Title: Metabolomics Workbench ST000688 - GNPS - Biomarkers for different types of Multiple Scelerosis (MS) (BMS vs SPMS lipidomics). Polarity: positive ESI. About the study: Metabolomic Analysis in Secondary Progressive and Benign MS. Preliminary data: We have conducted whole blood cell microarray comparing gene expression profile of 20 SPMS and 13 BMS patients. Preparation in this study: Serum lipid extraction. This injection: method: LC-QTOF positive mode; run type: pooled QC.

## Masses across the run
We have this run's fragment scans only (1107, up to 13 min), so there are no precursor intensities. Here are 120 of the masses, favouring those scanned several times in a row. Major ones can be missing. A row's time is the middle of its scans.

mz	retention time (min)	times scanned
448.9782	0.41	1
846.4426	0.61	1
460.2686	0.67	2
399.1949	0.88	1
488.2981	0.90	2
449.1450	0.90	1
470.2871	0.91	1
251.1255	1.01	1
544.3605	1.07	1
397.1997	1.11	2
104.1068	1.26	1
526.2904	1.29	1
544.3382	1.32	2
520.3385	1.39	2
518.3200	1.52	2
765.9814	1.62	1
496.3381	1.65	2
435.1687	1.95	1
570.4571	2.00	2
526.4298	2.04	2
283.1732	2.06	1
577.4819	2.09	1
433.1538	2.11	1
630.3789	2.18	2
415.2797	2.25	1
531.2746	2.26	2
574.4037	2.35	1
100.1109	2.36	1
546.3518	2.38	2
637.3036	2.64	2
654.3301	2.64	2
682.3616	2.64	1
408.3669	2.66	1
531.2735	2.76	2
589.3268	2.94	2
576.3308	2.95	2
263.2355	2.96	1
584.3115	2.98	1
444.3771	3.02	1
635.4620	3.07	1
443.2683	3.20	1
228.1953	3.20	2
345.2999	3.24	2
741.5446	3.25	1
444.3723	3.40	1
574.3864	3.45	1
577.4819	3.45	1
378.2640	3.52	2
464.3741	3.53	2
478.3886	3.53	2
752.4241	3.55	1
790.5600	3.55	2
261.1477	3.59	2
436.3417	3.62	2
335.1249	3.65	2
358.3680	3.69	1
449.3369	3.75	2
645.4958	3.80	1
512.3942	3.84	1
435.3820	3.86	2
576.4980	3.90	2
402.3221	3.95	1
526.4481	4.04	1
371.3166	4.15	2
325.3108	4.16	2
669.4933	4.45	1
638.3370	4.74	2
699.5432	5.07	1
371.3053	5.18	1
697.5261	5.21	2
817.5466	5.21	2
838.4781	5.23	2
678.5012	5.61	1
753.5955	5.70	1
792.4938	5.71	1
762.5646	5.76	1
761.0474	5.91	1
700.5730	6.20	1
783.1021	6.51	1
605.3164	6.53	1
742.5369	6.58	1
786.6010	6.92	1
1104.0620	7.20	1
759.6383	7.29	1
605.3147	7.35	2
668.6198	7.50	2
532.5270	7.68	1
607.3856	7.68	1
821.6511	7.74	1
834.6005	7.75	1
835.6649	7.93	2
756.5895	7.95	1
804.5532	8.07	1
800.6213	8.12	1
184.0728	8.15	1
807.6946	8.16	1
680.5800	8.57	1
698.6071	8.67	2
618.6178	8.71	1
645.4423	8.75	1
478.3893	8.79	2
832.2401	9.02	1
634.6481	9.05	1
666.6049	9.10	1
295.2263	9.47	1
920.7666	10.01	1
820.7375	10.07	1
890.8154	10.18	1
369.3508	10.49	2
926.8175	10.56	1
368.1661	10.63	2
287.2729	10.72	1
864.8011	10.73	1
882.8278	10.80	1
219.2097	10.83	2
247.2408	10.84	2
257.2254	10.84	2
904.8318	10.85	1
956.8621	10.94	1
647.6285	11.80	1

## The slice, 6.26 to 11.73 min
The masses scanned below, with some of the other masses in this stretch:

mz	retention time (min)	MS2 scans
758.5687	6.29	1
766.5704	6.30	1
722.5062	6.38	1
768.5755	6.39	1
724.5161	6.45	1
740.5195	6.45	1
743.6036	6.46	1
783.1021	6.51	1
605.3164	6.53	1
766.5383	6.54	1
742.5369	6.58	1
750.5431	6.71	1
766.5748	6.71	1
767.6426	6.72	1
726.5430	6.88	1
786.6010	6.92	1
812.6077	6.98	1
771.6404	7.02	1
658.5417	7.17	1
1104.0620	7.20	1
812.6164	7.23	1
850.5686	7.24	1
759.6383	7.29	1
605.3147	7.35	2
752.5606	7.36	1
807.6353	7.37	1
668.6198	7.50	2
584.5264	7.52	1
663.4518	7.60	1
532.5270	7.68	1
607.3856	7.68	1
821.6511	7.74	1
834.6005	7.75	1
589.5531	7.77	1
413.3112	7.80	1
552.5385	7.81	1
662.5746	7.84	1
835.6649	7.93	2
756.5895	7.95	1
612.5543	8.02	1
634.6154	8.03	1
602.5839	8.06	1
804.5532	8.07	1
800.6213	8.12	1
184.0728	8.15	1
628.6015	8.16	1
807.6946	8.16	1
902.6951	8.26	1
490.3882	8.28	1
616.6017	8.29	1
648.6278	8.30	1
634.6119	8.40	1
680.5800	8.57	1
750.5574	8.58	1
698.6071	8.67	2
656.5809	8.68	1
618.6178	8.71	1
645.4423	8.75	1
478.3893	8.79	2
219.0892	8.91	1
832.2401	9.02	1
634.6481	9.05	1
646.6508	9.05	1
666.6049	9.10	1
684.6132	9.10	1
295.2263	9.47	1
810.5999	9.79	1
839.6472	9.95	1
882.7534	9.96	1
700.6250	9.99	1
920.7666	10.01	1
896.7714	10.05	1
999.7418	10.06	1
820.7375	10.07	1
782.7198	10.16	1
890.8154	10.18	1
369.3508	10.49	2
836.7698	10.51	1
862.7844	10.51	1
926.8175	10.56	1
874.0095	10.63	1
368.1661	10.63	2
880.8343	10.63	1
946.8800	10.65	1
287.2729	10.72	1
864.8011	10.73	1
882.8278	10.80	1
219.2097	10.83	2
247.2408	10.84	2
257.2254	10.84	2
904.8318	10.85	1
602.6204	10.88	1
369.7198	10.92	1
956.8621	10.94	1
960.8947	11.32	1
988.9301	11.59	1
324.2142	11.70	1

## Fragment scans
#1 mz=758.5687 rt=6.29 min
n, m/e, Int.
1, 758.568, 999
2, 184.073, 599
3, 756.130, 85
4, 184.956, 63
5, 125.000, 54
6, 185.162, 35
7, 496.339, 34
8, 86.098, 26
PC 34:2, C42H80NO8P, [M+H]+; phosphatidylcholine by its class-specific fragments.
Annotated peaks:
  758.568: precursor
  496.339: C24H51NO7P+
  184.073: C5H15NO4P+
  125.000: C2H6O4P+

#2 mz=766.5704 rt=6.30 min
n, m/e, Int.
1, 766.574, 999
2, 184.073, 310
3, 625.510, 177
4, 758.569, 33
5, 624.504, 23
Lipid: PC O-36:5 (C44H80NO7P, [M+H]+). Sum composition; the individual chains are not resolved.
Annotated peaks:
  766.574: precursor
  184.073: C5H15NO4P+

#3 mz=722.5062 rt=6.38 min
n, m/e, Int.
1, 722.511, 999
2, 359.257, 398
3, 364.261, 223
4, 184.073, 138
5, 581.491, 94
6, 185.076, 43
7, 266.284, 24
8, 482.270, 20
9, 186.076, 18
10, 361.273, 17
The ion is C41H73NO7P+. Confidence 1.00.
Annotated peaks:
  722.511: precursor
  581.491: C39H65O3+ (C2H8NO4P lost)
  361.273: C23H37O3+
  359.257: C23H35O3+
  266.284: C18H36N+
  184.073: C5H15NO4P+

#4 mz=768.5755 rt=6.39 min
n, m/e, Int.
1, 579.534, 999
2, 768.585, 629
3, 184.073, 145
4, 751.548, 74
[M+NH4]+ of PG 34:0, C40H79O10P (rule-based lipid annotation).
Annotated peaks:
  751.548: C40H80O10P+ (NH3 lost)
  579.534: C37H71O4+

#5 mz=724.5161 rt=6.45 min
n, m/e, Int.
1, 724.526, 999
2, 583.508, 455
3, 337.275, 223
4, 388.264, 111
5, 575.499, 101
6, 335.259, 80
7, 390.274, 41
Best ion formula, uncertain: C41H73NO7P+. What was isolated is the M+2 isotope of that ion. Confidence 0.63.

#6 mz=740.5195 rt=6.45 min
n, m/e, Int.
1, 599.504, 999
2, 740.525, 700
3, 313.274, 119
phosphatidylethanolamine; PE 36:4; C41H74NO8P; [M+H]+.
Annotated peaks:
  740.525: precursor
  599.504: C39H67O4+ (C2H8NO4P lost)
  313.274: C19H37O3+

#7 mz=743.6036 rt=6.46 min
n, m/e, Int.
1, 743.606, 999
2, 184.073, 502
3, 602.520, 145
Fragments are those of a sphingomyelin. Mass fits SM 37:2;O2, C42H83N2O6P, as [M+H]+.
Annotated peaks:
  743.606: precursor
  184.073: C5H15NO4P+

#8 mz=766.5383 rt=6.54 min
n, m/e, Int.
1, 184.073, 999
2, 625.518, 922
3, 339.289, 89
The ion is C43H77NO8P+. Confidence 1.00.
Annotated peaks:
  625.518: C41H69O4+ (C2H8NO4P lost)
  339.289: C21H39O3+
  184.073: C5H15NO4P+

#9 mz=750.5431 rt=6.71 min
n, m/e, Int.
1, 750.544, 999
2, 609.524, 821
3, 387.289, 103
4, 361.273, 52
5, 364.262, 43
The ion is C43H77NO7P+. Confidence 1.00.
Annotated peaks:
  750.544: precursor
  609.524: C41H69O3+ (C2H8NO4P lost)
  387.289: C25H39O3+
  361.273: C23H37O3+

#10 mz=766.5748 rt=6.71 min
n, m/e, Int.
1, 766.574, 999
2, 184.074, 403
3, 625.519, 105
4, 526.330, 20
The ion is C44H81NO7P+. Confidence 0.99.
Annotated peaks:
  766.574: precursor
  526.330: C28H49NO6P+
  184.074: C5H15NO4P+

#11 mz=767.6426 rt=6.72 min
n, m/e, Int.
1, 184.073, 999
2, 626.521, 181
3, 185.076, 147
Likely the lipid SM 40:2;O2 (C45H89N2O6P, [M+H-H2O]+). Confidence 0.85.
Annotated peaks:
  184.073: C5H15NO4P+

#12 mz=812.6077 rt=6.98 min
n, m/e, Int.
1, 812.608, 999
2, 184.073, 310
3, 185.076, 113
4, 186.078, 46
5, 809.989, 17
Lipid PC 38:3 (C46H86NO8P, [M+H]+); chains and positions are not fixed. Confidence 0.99.
Annotated peaks:
  812.608: precursor
  184.073: C5H15NO4P+

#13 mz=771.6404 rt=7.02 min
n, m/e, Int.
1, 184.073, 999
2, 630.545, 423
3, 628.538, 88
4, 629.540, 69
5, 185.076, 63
Level 3: SM 39:2;O2 | C44H87N2O6P | [M+H]+.
Annotated peaks:
  184.073: C5H15NO4P+

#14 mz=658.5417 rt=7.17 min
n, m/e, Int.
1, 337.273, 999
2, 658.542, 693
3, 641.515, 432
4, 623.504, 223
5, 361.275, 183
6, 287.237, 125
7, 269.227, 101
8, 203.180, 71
DG 18:2_20:4, C41H68O5, [M+NH4]+; diacylglycerol by its class-specific fragments.
Annotated peaks:
  658.542: precursor
  641.515: C41H69O5+ (NH3 lost)
  623.504: C41H67O4+ (H2O + NH3 lost)
  337.273: C21H37O3+
  287.237: C20H31O+
  269.227: C20H29+
  203.180: C15H23+

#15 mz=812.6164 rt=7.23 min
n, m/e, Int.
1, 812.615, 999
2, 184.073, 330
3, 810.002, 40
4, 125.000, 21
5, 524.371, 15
[M+H]+ of PC 38:3, C46H86NO8P (rule-based lipid annotation). Sum composition; the individual chains are not resolved.
Annotated peaks:
  812.615: precursor
  524.371: C26H55NO7P+
  184.073: C5H15NO4P+
  125.000: C2H6O4P+

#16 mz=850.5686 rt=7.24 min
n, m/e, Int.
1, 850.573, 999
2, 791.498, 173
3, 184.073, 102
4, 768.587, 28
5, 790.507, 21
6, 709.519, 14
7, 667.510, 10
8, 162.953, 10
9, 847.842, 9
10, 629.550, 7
Appears at about the same time as scan 15, and together they fit one molecule, C46H86NO8P, as [M+H]+ there and [M+K]+ here. A weak lead: PC 38:3, C46H86NO8P, [M+K]+. Another ion of the same compound would help confirm this. Confidence 0.65.
Annotated peaks:
  850.573: precursor
  791.498: C43H77KO8P+ (C3H9N lost)

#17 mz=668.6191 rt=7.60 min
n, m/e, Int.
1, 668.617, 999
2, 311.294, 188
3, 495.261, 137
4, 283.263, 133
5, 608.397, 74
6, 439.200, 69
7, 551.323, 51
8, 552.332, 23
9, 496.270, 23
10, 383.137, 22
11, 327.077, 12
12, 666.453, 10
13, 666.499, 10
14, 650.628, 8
Best ion formula, uncertain: C41H82NO5+.

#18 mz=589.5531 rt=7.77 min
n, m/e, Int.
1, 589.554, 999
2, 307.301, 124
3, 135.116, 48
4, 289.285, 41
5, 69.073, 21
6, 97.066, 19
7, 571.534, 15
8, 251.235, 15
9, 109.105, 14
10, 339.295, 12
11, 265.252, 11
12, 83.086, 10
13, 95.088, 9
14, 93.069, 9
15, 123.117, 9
The ion is C39H73O3+. Confidence 0.94.
Possible structures for C39H72O3 [M+H]+ (probability):
  19-(hydroxymethyl)octatriaconta-9,29-diene-18,21-dione, CCCCCCCCC=CCCCCCCCC(=O)CC(CO)C(=O)CCCCCCCC=CCCCCCCCC, p=0.08
  [(Z)-octadec-9-enoyl] (Z)-2,2,3-trimethyloctadec-9-enoate, CCCCCCCCC=CCCCCCCCC(=O)OC(=O)C(C)(C)C(C)CCCCCC=CCCCCCCCC, p=0.04
  [(Z)-octadec-9-enoyl] (Z)-19-methylicos-9-enoate, CCCCCCCCC=CCCCCCCCC(=O)OC(=O)CCCCCCCC=CCCCCCCCCC(C)C, p=0.04
  none of these, p=0.84
Annotated peaks:
  589.554: precursor
  307.301: C21H39O+
  265.252: C18H33O+
  251.235: C17H31O+
  135.116: C10H15+
  123.117: C9H15+
  93.069: C7H9+
  83.086: C6H11+

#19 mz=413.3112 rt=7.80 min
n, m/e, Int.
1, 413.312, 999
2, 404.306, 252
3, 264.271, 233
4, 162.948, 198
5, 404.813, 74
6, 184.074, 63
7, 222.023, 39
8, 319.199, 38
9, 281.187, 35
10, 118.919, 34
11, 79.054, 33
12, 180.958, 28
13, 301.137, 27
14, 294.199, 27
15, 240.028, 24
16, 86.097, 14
Fragments with one fitting formula: 86.097 C5H12N+, 79.054 C6H7+. No confident formula. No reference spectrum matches.

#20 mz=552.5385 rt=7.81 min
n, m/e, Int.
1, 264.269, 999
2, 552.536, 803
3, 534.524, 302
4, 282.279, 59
Likely formula C35H69NO3 ([M+H]+, ion C35H70NO3+). Confidence 1.00.
Annotated peaks:
  552.536: precursor
  534.524: C35H68NO2+ (H2O lost)
  282.279: C18H36NO+
  264.269: C18H34N+

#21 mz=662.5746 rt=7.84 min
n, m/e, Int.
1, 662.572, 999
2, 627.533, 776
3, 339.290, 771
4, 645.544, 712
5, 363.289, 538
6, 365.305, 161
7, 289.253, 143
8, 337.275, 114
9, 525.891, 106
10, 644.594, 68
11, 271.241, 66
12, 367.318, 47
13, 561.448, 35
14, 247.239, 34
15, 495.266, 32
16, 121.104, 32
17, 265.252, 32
diacylglycerol; DG 18:1_20:3; C41H72O5; [M+NH4]+.
Annotated peaks:
  662.572: precursor
  645.544: C41H73O5+ (NH3 lost)
  627.533: C41H71O4+ (H2O + NH3 lost)
  561.448: C35H61O5+ (C6H15N lost)
  367.318: C23H43O3+
  365.305: C23H41O3+
  363.289: C23H39O3+
  339.290: C21H39O3+
  289.253: C20H33O+
  271.241: C20H31+
  265.252: C18H33O+

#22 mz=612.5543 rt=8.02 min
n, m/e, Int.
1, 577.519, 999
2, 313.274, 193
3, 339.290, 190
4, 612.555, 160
Likely formula C37H70O5 ([M+NH4]+, ion C37H74NO5+). Confidence 0.91.
Annotated peaks:
  612.555: precursor
  577.519: C37H69O4+ (H2O + NH3 lost)
  339.290: C21H39O3+
  313.274: C19H37O3+

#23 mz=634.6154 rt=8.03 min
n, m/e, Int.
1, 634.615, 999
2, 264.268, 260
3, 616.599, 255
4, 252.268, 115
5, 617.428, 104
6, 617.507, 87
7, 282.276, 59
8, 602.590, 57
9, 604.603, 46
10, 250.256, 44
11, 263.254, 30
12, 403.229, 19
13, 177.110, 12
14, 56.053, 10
[M+H]+ of Cer 18:1;O2/23:1, C41H79NO3 (rule-based lipid annotation). Double-bond positions are not determined.
Annotated peaks:
  634.615: precursor
  616.599: C41H78NO2+ (H2O lost)
  604.603: C40H78NO2+ (CH2O lost)
  602.590: C40H76NO2+ (CH4O lost)
  264.268: C18H34N+
  252.268: C17H34N+

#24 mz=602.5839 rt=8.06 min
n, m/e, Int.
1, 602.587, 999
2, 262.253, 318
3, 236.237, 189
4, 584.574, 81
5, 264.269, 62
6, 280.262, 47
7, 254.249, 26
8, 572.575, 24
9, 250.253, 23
The ion is C40H76NO2+. Confidence 0.99. Likely class: Sphingolipids.
Annotated peaks:
  602.587: precursor
  584.574: C40H74NO+ (H2O lost)
  572.575: C39H74NO+ (CH2O lost)
  280.262: C18H34NO+
  264.269: C18H34N+
  262.253: C18H32N+
  254.249: C16H32NO+
  250.253: C17H32N+
  236.237: C16H30N+

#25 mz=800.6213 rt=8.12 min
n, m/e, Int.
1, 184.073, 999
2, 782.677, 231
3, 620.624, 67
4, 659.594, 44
Likely formula C45H86NO8P ([M+H]+, ion C45H87NO8P+). Confidence 0.91.
Annotated peaks:
  659.594: C43H79O4+ (C2H8NO4P lost)
  184.073: C5H15NO4P+

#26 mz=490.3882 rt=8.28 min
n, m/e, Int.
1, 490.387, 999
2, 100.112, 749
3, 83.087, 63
The ion is C30H52NO4+. Confidence 0.99.
Annotated peaks:
  490.387: precursor
  100.112: C6H14N+

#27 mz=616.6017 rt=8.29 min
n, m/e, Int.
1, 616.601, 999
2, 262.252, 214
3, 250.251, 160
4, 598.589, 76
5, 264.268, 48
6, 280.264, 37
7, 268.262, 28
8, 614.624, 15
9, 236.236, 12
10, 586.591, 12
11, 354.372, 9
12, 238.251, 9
The ion is C41H78NO2+. Confidence 1.00. Likely class: Fatty Acyls.
Annotated peaks:
  616.601: precursor
  598.589: C41H76NO+ (H2O lost)
  586.591: C40H76NO+ (CH2O lost)
  354.372: C23H48NO+
  280.264: C18H34NO+
  268.262: C17H34NO+
  264.268: C18H34N+
  262.252: C18H32N+
  250.251: C17H32N+
  238.251: C16H32N+
  236.236: C16H30N+

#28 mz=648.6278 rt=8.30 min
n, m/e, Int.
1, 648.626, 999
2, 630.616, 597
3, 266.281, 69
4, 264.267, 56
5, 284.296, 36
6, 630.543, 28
A weak lead: Cer 42:2;O2, C42H81NO3, [M+H]+. Confidence 0.53.
Annotated peaks:
  648.626: precursor
  630.616: C42H80NO2+ (H2O lost)
  284.296: C18H38NO+
  264.267: C18H34N+

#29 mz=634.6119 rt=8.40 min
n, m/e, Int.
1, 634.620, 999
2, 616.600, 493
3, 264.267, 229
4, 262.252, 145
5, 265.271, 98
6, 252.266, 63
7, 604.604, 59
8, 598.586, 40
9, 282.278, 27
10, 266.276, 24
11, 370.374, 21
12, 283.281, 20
Lipid: Cer 41:2;O2 (C41H79NO3, [M+H]+).
Annotated peaks:
  616.600: C41H78NO2+ (H2O lost)
  604.604: C40H78NO2+ (CH2O lost)
  598.586: C41H76NO+ (2 H2O lost)
  282.278: C18H36NO+
  264.267: C18H34N+
  262.252: C18H32N+

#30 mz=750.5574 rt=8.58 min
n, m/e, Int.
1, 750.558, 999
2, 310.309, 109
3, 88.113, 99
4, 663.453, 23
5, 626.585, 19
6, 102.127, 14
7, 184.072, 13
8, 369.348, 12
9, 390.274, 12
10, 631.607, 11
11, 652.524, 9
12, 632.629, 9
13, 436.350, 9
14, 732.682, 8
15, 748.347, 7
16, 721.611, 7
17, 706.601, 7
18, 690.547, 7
Fragments with one fitting formula: 102.127 C6H16N+, 88.113 C5H14N+. No confident formula. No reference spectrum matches.

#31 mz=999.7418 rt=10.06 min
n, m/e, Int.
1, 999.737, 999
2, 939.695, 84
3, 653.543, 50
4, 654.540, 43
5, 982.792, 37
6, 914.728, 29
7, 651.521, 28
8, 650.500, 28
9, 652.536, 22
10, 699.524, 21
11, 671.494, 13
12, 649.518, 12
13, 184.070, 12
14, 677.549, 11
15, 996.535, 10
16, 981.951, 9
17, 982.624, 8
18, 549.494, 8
Best ion formula, uncertain: C65H100NaO6+. Another ion of the same compound would help confirm this.

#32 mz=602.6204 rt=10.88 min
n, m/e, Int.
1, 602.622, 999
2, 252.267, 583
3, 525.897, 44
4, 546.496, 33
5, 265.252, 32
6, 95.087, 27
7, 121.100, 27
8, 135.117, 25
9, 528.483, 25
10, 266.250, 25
Formula candidates: C41H80NO+, score 0.47. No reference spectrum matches.

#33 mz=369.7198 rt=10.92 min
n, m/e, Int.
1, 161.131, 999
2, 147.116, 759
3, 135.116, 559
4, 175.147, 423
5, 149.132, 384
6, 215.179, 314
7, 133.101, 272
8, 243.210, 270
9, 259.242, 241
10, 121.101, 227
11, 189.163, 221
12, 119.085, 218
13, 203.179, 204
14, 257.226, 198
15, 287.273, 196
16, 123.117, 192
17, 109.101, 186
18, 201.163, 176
Fragments with one fitting formula: 149.132 C11H17+, 135.116 C10H15+, 133.101 C10H13+, 123.117 C9H15+, 121.101 C9H13+, 119.085 C9H11+, 109.101 C8H13+. No confident formula. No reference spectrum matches.

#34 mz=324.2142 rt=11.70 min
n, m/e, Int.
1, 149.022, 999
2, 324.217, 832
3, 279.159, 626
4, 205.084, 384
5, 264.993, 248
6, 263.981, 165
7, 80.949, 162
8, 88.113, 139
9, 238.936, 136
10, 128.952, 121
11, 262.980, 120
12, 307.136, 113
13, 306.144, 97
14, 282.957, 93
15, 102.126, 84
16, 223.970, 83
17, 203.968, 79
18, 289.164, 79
Fragments with one fitting formula: 102.126 C6H16N+, 88.113 C5H14N+. No confident formula. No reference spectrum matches.

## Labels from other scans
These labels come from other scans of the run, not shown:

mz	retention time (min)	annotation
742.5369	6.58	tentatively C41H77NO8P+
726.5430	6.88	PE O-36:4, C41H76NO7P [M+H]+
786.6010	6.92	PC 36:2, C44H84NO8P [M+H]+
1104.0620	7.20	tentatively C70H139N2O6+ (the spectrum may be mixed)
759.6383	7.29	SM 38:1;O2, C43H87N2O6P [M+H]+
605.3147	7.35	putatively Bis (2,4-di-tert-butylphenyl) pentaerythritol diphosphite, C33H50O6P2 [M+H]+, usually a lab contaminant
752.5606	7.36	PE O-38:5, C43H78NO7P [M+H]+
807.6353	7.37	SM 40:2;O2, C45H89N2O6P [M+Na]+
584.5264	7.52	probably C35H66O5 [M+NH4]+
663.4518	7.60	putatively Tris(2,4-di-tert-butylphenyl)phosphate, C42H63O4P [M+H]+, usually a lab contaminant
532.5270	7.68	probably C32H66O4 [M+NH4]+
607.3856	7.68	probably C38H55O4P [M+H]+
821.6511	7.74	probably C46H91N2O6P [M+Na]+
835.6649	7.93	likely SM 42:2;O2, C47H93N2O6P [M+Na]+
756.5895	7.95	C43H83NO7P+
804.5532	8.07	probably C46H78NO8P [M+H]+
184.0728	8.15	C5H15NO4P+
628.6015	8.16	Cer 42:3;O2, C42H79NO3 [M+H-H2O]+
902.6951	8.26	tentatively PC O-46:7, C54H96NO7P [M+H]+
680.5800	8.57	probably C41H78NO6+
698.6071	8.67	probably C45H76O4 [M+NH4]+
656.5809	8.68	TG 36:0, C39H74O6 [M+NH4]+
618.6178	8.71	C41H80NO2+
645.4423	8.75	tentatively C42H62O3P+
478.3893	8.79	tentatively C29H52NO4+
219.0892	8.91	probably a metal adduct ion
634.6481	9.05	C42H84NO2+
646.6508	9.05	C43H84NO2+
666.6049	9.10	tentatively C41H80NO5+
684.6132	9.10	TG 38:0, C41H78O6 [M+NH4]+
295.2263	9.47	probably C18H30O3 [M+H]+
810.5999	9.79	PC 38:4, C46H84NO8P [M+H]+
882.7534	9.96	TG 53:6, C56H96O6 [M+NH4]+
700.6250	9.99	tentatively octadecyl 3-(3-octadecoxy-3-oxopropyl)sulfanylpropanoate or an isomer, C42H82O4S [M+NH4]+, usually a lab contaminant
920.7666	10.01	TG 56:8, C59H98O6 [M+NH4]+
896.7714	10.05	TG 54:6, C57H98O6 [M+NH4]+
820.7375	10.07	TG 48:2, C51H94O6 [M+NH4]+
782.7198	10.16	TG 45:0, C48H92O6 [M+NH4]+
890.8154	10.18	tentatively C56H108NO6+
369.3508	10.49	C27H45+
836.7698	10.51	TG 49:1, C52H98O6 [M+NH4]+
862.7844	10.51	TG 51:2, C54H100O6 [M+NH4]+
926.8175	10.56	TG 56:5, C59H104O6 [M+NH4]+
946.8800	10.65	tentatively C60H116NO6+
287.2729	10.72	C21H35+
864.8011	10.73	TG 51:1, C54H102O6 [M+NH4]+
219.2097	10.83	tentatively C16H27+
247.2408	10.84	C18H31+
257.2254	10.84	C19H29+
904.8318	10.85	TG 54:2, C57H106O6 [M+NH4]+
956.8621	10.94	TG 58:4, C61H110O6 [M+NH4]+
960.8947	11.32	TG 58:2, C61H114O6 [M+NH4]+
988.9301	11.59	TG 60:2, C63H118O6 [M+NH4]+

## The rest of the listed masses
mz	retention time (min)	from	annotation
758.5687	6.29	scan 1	PC 34:2, C42H80NO8P [M+H]+
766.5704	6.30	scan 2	PC O-36:5, C44H80NO7P [M+H]+
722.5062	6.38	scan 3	C41H73NO7P+
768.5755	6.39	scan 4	PG 34:0 or its isomer BMP, C40H79O10P [M+NH4]+
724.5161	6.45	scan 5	perhaps an isotope peak of C41H73NO7P+
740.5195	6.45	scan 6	PE 36:4, C41H74NO8P [M+H]+
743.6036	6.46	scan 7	SM 37:2;O2, C42H83N2O6P [M+H]+
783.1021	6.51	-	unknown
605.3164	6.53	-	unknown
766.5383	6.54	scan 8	C43H77NO8P+
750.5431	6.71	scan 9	C43H77NO7P+
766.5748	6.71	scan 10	C44H81NO7P+
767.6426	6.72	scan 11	likely SM 40:2;O2, C45H89N2O6P [M+H-H2O]+
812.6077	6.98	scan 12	PC 38:3, C46H86NO8P [M+H]+
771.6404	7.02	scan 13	SM 39:2;O2, C44H87N2O6P [M+H]+
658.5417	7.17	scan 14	DG 18:2_20:4, C41H68O5 [M+NH4]+
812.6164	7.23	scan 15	PC 38:3, C46H86NO8P [M+H]+
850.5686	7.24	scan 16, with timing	probably [M+K]+ of the molecule that gives 812.6164 (PC 38:3)
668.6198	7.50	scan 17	tentatively C41H82NO5+
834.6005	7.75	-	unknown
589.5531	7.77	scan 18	C39H73O3+
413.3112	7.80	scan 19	unknown
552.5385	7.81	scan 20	probably C35H69NO3 [M+H]+
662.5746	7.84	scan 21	DG 18:1_20:3, C41H72O5 [M+NH4]+
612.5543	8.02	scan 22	probably C37H70O5 [M+NH4]+
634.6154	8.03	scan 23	Cer 18:1;O2/23:1, C41H79NO3 [M+H]+
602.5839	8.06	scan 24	C40H76NO2+
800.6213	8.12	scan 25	probably C45H86NO8P [M+H]+
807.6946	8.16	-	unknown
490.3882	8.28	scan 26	C30H52NO4+
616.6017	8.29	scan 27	C41H78NO2+
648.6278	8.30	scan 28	tentatively Cer 42:2;O2, C42H81NO3 [M+H]+
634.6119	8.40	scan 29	Cer 41:2;O2, C41H79NO3 [M+H]+
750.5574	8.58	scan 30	unknown
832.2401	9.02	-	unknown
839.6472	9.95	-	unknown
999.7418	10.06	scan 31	tentatively C65H100NaO6+
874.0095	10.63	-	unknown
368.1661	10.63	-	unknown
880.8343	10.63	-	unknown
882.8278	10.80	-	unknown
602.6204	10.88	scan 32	unknown
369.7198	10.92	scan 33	unknown
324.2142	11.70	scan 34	unknown

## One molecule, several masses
- At 7.23 min, 2 masses probably come from one molecule, PC 38:3 (C46H86NO8P): 812.6164 [M+H]+ and 850.5686 [M+K]+.